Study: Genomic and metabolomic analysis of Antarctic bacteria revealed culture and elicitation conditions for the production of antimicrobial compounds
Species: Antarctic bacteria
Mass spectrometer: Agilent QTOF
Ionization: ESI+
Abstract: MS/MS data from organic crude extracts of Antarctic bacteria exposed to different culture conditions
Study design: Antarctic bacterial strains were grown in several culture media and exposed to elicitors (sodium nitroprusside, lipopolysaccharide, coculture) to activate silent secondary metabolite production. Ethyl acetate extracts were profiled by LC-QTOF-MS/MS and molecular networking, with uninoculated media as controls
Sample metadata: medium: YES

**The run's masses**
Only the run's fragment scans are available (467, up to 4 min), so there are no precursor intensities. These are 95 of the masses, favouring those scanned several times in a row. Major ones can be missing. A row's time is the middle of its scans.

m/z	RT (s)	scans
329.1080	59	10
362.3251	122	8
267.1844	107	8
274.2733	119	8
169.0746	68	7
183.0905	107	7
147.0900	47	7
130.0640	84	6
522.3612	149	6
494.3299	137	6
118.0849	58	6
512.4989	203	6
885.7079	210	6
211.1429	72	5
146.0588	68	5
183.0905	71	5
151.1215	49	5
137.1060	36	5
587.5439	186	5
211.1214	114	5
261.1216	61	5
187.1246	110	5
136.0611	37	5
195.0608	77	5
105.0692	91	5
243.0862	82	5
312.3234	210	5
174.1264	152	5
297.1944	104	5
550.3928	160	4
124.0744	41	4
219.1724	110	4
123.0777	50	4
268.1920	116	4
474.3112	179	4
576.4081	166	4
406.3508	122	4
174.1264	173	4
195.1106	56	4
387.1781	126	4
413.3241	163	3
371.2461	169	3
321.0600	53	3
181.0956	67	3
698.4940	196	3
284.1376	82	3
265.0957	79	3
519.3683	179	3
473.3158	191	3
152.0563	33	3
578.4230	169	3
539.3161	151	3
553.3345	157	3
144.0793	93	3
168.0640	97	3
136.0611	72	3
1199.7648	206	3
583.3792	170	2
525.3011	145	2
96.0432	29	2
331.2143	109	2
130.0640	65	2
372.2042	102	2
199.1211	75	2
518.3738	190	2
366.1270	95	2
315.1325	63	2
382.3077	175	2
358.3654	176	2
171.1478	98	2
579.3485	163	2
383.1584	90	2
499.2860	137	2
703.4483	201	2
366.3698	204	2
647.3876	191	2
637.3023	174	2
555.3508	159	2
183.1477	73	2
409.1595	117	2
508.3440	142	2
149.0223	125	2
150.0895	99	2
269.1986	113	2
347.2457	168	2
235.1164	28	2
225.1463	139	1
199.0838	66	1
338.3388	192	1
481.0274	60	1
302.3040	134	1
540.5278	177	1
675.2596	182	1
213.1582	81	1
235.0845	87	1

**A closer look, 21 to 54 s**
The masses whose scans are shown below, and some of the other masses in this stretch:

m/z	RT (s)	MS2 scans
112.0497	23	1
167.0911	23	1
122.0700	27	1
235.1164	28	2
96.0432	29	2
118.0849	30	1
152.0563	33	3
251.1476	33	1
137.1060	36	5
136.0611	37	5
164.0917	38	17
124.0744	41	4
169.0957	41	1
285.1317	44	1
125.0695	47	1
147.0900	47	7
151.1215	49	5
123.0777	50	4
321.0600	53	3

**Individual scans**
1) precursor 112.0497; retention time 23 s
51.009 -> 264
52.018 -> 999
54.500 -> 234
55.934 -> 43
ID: C4H6N3O+; most likely C4H5N3O as [M+H]+. No structure assigned.
Peak formulas, by exact mass:
  m/z 52.018 C3H2N+ (CH4N2O lost)
Possible structures for C4H5N3O [M+H]+ (probability):
  Cytosine, N=c1ccnc(O)[nH]1 0.31
  something else 0.69

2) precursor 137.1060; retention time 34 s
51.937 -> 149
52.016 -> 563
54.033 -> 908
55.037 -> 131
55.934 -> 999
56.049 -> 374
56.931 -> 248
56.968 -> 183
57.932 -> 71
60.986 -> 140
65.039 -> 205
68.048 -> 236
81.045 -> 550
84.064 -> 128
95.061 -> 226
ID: C8H13N2+; most likely C8H12N2 as [M+H]+. No structure assigned.
Peak formulas, by exact mass:
  m/z 95.061 C5H7N2+ (C3H6 lost)
  m/z 81.045 C4H5N2+ (C4H8 lost)
  m/z 68.048 C4H6N+ (C4H7N lost)
  m/z 65.039 C5H5+ (C3H8N2 lost)
  m/z 56.049 C3H6N+ (C5H7N lost)
  m/z 54.033 C3H4N+ (C5H9N lost)
  m/z 52.016 C3H2N+ (C5H11N lost)

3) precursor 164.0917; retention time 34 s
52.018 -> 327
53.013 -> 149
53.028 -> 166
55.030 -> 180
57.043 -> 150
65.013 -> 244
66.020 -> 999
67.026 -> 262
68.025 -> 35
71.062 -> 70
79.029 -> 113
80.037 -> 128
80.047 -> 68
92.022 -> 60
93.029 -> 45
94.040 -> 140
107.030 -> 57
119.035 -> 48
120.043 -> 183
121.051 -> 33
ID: [M+H]+ of C7H9N5, probably 6-dimethylaminopurine, CN(C)c1ncnc2nc[nH]c12.
Peak formulas, by exact mass:
  m/z 119.035 C5H3N4+ (C2H7N lost)
  m/z 94.040 C4H4N3+ (C3H6N2 lost)
  m/z 79.029 C4H3N2+ (C3H7N3 lost)
  m/z 71.062 C3H7N2+ (C4H3N3 lost)
  m/z 65.013 C3HN2+ (C4H9N3 lost)
  m/z 55.030 C2H3N2+
  m/z 53.013 C2HN2+
  m/z 52.018 C3H2N+
Possible structures for C7H9N5 [M+H]+ (probability):
  6-dimethylaminopurine, CN(C)c1ncnc2nc[nH]c12 0.85
  something else 0.15

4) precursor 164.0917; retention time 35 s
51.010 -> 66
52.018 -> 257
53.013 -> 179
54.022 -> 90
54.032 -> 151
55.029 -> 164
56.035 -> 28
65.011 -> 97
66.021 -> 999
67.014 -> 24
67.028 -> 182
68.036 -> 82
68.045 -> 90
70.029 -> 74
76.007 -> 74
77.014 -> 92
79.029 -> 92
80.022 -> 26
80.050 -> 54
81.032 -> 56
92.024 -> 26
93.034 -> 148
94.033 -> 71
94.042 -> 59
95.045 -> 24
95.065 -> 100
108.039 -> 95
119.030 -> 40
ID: [M+H]+ of C7H9N5, probably 6-dimethylaminopurine, CN(C)c1ncnc2nc[nH]c12.
Peak formulas, by exact mass:
  m/z 80.050 C5H6N+ (C2H4N4 lost)
  m/z 79.029 C4H3N2+ (C3H7N3 lost)
  m/z 77.014 C4HN2+ (C3H9N3 lost)
  m/z 67.028 C3H3N2+ (C4H7N3 lost)
  m/z 55.029 C2H3N2+
  m/z 54.032 C3H4N+
  m/z 53.013 C2HN2+
  m/z 52.018 C3H2N+
Possible structures for C7H9N5 [M+H]+ (probability):
  6-dimethylaminopurine, CN(C)c1ncnc2nc[nH]c12 0.78
  something else 0.22

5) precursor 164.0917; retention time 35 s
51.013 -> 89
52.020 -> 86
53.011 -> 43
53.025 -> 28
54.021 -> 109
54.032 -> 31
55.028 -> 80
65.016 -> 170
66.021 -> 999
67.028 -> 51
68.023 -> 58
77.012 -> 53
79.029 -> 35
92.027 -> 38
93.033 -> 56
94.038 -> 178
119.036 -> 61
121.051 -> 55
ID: [M+H]+ of C7H9N5, probably 6-dimethylaminopurine, CN(C)c1ncnc2nc[nH]c12.
Peak formulas, by exact mass:
  m/z 121.051 C5H5N4+ (C2H5N lost)
  m/z 119.036 C5H3N4+ (C2H7N lost)
  m/z 77.012 C4HN2+ (C3H9N3 lost)
  m/z 67.028 C3H3N2+ (C4H7N3 lost)
  m/z 55.028 C2H3N2+
  m/z 52.020 C3H2N+
Possible structures for C7H9N5 [M+H]+ (probability):
  6-dimethylaminopurine, CN(C)c1ncnc2nc[nH]c12 0.86
  something else 0.14

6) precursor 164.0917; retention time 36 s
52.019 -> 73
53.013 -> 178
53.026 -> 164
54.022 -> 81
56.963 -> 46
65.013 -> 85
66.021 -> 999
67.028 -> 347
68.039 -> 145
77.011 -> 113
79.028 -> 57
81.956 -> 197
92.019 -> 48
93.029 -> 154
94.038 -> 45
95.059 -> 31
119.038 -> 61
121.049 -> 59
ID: [M+H]+ of C7H9N5, probably 6-dimethylaminopurine, CN(C)c1ncnc2nc[nH]c12.
Peak formulas, by exact mass:
  m/z 79.028 C4H3N2+ (C3H7N3 lost)
  m/z 67.028 C3H3N2+ (C4H7N3 lost)
  m/z 65.013 C3HN2+ (C4H9N3 lost)
  m/z 53.013 C2HN2+
  m/z 52.019 C3H2N+
Possible structures for C7H9N5 [M+H]+ (probability):
  6-dimethylaminopurine, CN(C)c1ncnc2nc[nH]c12 0.86
  something else 0.14

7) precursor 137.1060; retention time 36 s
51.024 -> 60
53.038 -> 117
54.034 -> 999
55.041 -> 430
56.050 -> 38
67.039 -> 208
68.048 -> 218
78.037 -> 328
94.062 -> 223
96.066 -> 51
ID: C8H13N2+; most likely C8H12N2 as [M+H]+. No structure assigned. This scan alone may not settle the call.
Peak formulas, by exact mass:
  m/z 68.048 C4H6N+ (C4H7N lost)
  m/z 54.034 C3H4N+ (C5H9N lost)
  m/z 53.038 C4H5+ (C4H8N2 lost)
Possible structures for C8H12N2 [M+H]+ (probability):
  2,3,5,6-Tetramethylpyrazine, Cc1nc(C)c(C)nc1C 0.14
  Octanedinitrile, N#CCCCCCCC#N 0.05
  something else 0.81

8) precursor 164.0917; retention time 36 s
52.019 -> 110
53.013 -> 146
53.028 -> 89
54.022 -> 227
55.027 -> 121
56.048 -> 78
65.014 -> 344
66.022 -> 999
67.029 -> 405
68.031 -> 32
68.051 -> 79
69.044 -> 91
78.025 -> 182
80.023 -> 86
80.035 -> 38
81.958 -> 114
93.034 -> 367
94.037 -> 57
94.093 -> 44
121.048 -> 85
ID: [M+H]+ of C7H9N5, probably 6-dimethylaminopurine, CN(C)c1ncnc2nc[nH]c12.
Peak formulas, by exact mass:
  m/z 80.023 C3H2N3+ (C4H8N2 lost)
  m/z 69.044 C3H5N2+ (C4H5N3 lost)
  m/z 67.029 C3H3N2+ (C4H7N3 lost)
  m/z 65.014 C3HN2+ (C4H9N3 lost)
  m/z 56.048 C3H6N+
  m/z 53.013 C2HN2+
  m/z 52.019 C3H2N+
Possible structures for C7H9N5 [M+H]+ (probability):
  6-dimethylaminopurine, CN(C)c1ncnc2nc[nH]c12 0.85
  something else 0.15

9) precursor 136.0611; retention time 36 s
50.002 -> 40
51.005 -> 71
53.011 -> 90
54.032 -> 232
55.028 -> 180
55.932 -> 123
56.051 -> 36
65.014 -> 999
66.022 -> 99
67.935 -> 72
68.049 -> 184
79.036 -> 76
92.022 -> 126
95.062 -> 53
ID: Best ion formula, uncertain: C5H6N5+. This scan alone may not settle the call.
Peak formulas, by exact mass:
  m/z 65.014 C3HN2+ (C2H5N3 lost)
  m/z 55.028 C2H3N2+ (C3H3N3 lost)

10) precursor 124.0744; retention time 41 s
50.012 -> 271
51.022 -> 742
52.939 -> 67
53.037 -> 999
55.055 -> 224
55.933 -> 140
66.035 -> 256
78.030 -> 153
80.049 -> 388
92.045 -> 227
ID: C7H10NO+; most likely C7H9NO as [M+H]+. No structure assigned. Class: Pyridines and derivatives.
Peak formulas, by exact mass:
  m/z 80.049 C5H6N+ (C2H4O lost)
  m/z 66.035 C4H4N+ (C3H6O lost)
  m/z 55.055 C4H7+ (C3H3NO lost)
  m/z 53.037 C4H5+ (C3H5NO lost)
  m/z 51.022 C4H3+ (C3H7NO lost)

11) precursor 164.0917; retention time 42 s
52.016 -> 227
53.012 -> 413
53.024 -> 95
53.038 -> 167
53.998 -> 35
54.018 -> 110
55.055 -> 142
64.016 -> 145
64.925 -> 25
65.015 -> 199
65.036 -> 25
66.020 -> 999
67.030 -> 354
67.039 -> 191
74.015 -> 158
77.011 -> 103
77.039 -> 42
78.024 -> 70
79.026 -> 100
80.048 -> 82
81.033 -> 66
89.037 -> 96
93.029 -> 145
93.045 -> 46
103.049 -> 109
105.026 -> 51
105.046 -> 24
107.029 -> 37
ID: C7H10N5+; most likely C7H9N5 as [M+H]+. No structure assigned.
Peak formulas, by exact mass:
  m/z 93.045 C5H5N2+ (C2H5N3 lost)
  m/z 80.048 C5H6N+ (C2H4N4 lost)
  m/z 67.030 C3H3N2+ (C4H7N3 lost)
  m/z 55.055 C4H7+
  m/z 53.038 C4H5+
  m/z 53.012 C2HN2+
Possible structures for C7H9N5 [M+H]+ (probability):
  6-dimethylaminopurine, CN(C)c1ncnc2nc[nH]c12 0.43
  N,N-dimethylpurin-4-amine, CN(C)C12N=CN=CC1=NC=N2 0.05
  something else 0.52

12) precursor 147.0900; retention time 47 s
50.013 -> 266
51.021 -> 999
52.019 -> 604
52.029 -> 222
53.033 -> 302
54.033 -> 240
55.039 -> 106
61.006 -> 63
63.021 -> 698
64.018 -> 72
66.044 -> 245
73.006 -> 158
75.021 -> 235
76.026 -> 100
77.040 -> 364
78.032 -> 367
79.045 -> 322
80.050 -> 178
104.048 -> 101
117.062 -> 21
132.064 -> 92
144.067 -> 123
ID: Ion formula C9H11N2+; adduct and structure open.
Peak formulas, by exact mass:
  m/z 104.048 C7H6N+ (C2H5N lost)
  m/z 80.050 C5H6N+ (C4H5N lost)
  m/z 78.032 C5H4N+ (C4H7N lost)
  m/z 77.040 C6H5+ (C3H6N2 lost)
  m/z 64.018 C4H2N+ (C5H9N lost)
  m/z 54.033 C3H4N+ (C6H7N lost)
  m/z 52.019 C3H2N+ (C6H9N lost)
  m/z 51.021 C4H3+ (C5H8N2 lost)
Possible structures for C9H10N2 [M+H]+ (probability):
  Dimethylbenzimidazole, Cc1cc2nc[nH]c2cc1C 0.20
  6-methyl-1,6-dihydrocyclohepta[d]imidazole, CC1C=Cc2nc[nH]c2C=C1 0.03
  something else 0.77

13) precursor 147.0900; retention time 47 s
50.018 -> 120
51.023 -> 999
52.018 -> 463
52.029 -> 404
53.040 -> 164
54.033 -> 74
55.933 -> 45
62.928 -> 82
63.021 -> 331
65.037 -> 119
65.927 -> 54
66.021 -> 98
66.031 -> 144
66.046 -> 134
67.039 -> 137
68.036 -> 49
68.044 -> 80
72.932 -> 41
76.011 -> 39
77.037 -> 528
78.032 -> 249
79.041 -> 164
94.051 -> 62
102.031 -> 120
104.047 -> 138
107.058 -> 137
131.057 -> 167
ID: Tentatively Dimethylbenzimidazole, Cc1cc2nc[nH]c2cc1C (C9H10N2, [M+H]+).
Peak formulas, by exact mass:
  m/z 77.037 C6H5+ (C3H6N2 lost)
  m/z 65.037 C5H5+ (C4H6N2 lost)
  m/z 63.021 C5H3+ (C4H8N2 lost)
  m/z 53.040 C4H5+ (C5H6N2 lost)
  m/z 52.018 C3H2N+ (C6H9N lost)
  m/z 51.023 C4H3+ (C5H8N2 lost)
Possible structures for C9H10N2 [M+H]+ (probability):
  Dimethylbenzimidazole, Cc1cc2nc[nH]c2cc1C 0.50
  1,3-Dimethylpyrrolo[1,2-a]pyrazine, Cc1cn2cccc2c(C)n1 0.06
  3,4-Dimethylpyrrolo[1,2-a]pyrazine, Cc1ncc2cccn2c1C 0.05
  something else 0.39

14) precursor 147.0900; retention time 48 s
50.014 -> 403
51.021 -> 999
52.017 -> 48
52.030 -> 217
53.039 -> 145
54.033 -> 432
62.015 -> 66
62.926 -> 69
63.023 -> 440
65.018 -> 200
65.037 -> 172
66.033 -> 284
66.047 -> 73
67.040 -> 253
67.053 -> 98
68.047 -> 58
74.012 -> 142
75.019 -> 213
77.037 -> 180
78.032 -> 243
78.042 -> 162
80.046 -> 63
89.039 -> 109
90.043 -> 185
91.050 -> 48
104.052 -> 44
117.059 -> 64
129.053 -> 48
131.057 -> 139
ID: C9H11N2+; most likely C9H10N2 as [M+H]+. No structure assigned.
Peak formulas, by exact mass:
  m/z 89.039 C7H5+ (C2H6N2 lost)
  m/z 77.037 C6H5+ (C3H6N2 lost)
  m/z 67.053 C5H7+ (C4H4N2 lost)
  m/z 66.033 C4H4N+ (C5H7N lost)
  m/z 65.037 C5H5+ (C4H6N2 lost)
  m/z 63.023 C5H3+ (C4H8N2 lost)
  m/z 54.033 C3H4N+ (C6H7N lost)
  m/z 53.039 C4H5+ (C5H6N2 lost)

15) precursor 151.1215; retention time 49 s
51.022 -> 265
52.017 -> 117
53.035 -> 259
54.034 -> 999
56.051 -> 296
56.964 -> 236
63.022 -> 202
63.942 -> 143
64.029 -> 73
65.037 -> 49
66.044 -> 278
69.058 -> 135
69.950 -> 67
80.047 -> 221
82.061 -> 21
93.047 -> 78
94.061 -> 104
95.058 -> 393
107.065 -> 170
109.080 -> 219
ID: Best ion formula, uncertain: C9H15N2+.
Peak formulas, by exact mass:
  m/z 95.058 C5H7N2+ (C4H8 lost)
  m/z 65.037 C5H5+ (C4H10N2 lost)
  m/z 63.022 C5H3+ (C4H12N2 lost)
  m/z 54.034 C3H4N+ (C6H11N lost)
  m/z 52.017 C3H2N+ (C6H13N lost)
  m/z 51.022 C4H3+
Possible structures for C9H14N2 [M+H]+ (probability):
  2-isobutyl-3-methylpyrazine, Cc1nccnc1CC(C)C 0.28
  something else 0.72

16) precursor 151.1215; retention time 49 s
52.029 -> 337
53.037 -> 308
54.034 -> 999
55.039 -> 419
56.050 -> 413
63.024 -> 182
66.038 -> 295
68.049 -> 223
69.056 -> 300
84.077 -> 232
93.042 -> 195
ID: C9H15N2+; most likely C9H14N2 as [M+H]+. No structure assigned. This scan alone may not settle the call.
Peak formulas, by exact mass:
  m/z 68.049 C4H6N+ (C5H9N lost)
  m/z 63.024 C5H3+ (C4H12N2 lost)
  m/z 56.050 C3H6N+ (C6H9N lost)
  m/z 54.034 C3H4N+ (C6H11N lost)
  m/z 53.037 C4H5+ (C5H10N2 lost)

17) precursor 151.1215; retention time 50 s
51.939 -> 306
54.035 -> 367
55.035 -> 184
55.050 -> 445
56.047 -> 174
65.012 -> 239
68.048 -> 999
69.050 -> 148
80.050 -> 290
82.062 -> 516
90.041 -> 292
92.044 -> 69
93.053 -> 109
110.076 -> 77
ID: Ion formula C9H15N2+; adduct and structure open. This scan alone may not settle the call. Much of the strong signal is not assigned to this ion.

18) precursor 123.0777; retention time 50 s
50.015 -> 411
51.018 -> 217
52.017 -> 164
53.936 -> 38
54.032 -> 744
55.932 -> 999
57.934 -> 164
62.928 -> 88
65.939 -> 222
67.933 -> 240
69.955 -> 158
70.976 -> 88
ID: Small ions: 54.032 C3H4N+, 52.017 C3H2N+. Formula: undetermined. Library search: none.

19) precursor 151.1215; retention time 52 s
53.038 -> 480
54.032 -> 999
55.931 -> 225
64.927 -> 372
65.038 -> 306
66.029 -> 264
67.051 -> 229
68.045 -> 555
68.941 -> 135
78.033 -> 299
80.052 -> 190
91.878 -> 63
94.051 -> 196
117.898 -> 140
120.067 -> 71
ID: Ion formula C9H15N2+; adduct and structure open. This scan alone may not settle the call. Much of the strong signal is not assigned to this ion.

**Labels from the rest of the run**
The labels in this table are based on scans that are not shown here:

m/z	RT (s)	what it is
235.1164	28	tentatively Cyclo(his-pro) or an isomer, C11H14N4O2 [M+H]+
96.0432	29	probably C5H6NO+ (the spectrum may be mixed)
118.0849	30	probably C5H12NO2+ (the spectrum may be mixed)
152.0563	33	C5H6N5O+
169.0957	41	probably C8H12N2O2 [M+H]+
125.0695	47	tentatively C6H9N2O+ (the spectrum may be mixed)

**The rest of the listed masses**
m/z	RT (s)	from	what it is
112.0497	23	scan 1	probably C4H5N3O [M+H]+
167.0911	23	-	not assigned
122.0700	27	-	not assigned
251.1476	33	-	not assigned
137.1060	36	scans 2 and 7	probably C8H12N2 [M+H]+
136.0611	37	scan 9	tentatively C5H6N5+
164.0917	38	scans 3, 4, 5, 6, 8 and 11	likely 6-dimethylaminopurine, C7H9N5 [M+H]+
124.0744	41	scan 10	probably C7H9NO [M+H]+
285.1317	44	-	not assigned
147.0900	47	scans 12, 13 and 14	tentatively Dimethylbenzimidazole, C9H10N2 [M+H]+
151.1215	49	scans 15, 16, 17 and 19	probably C9H14N2 [M+H]+
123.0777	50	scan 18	not assigned
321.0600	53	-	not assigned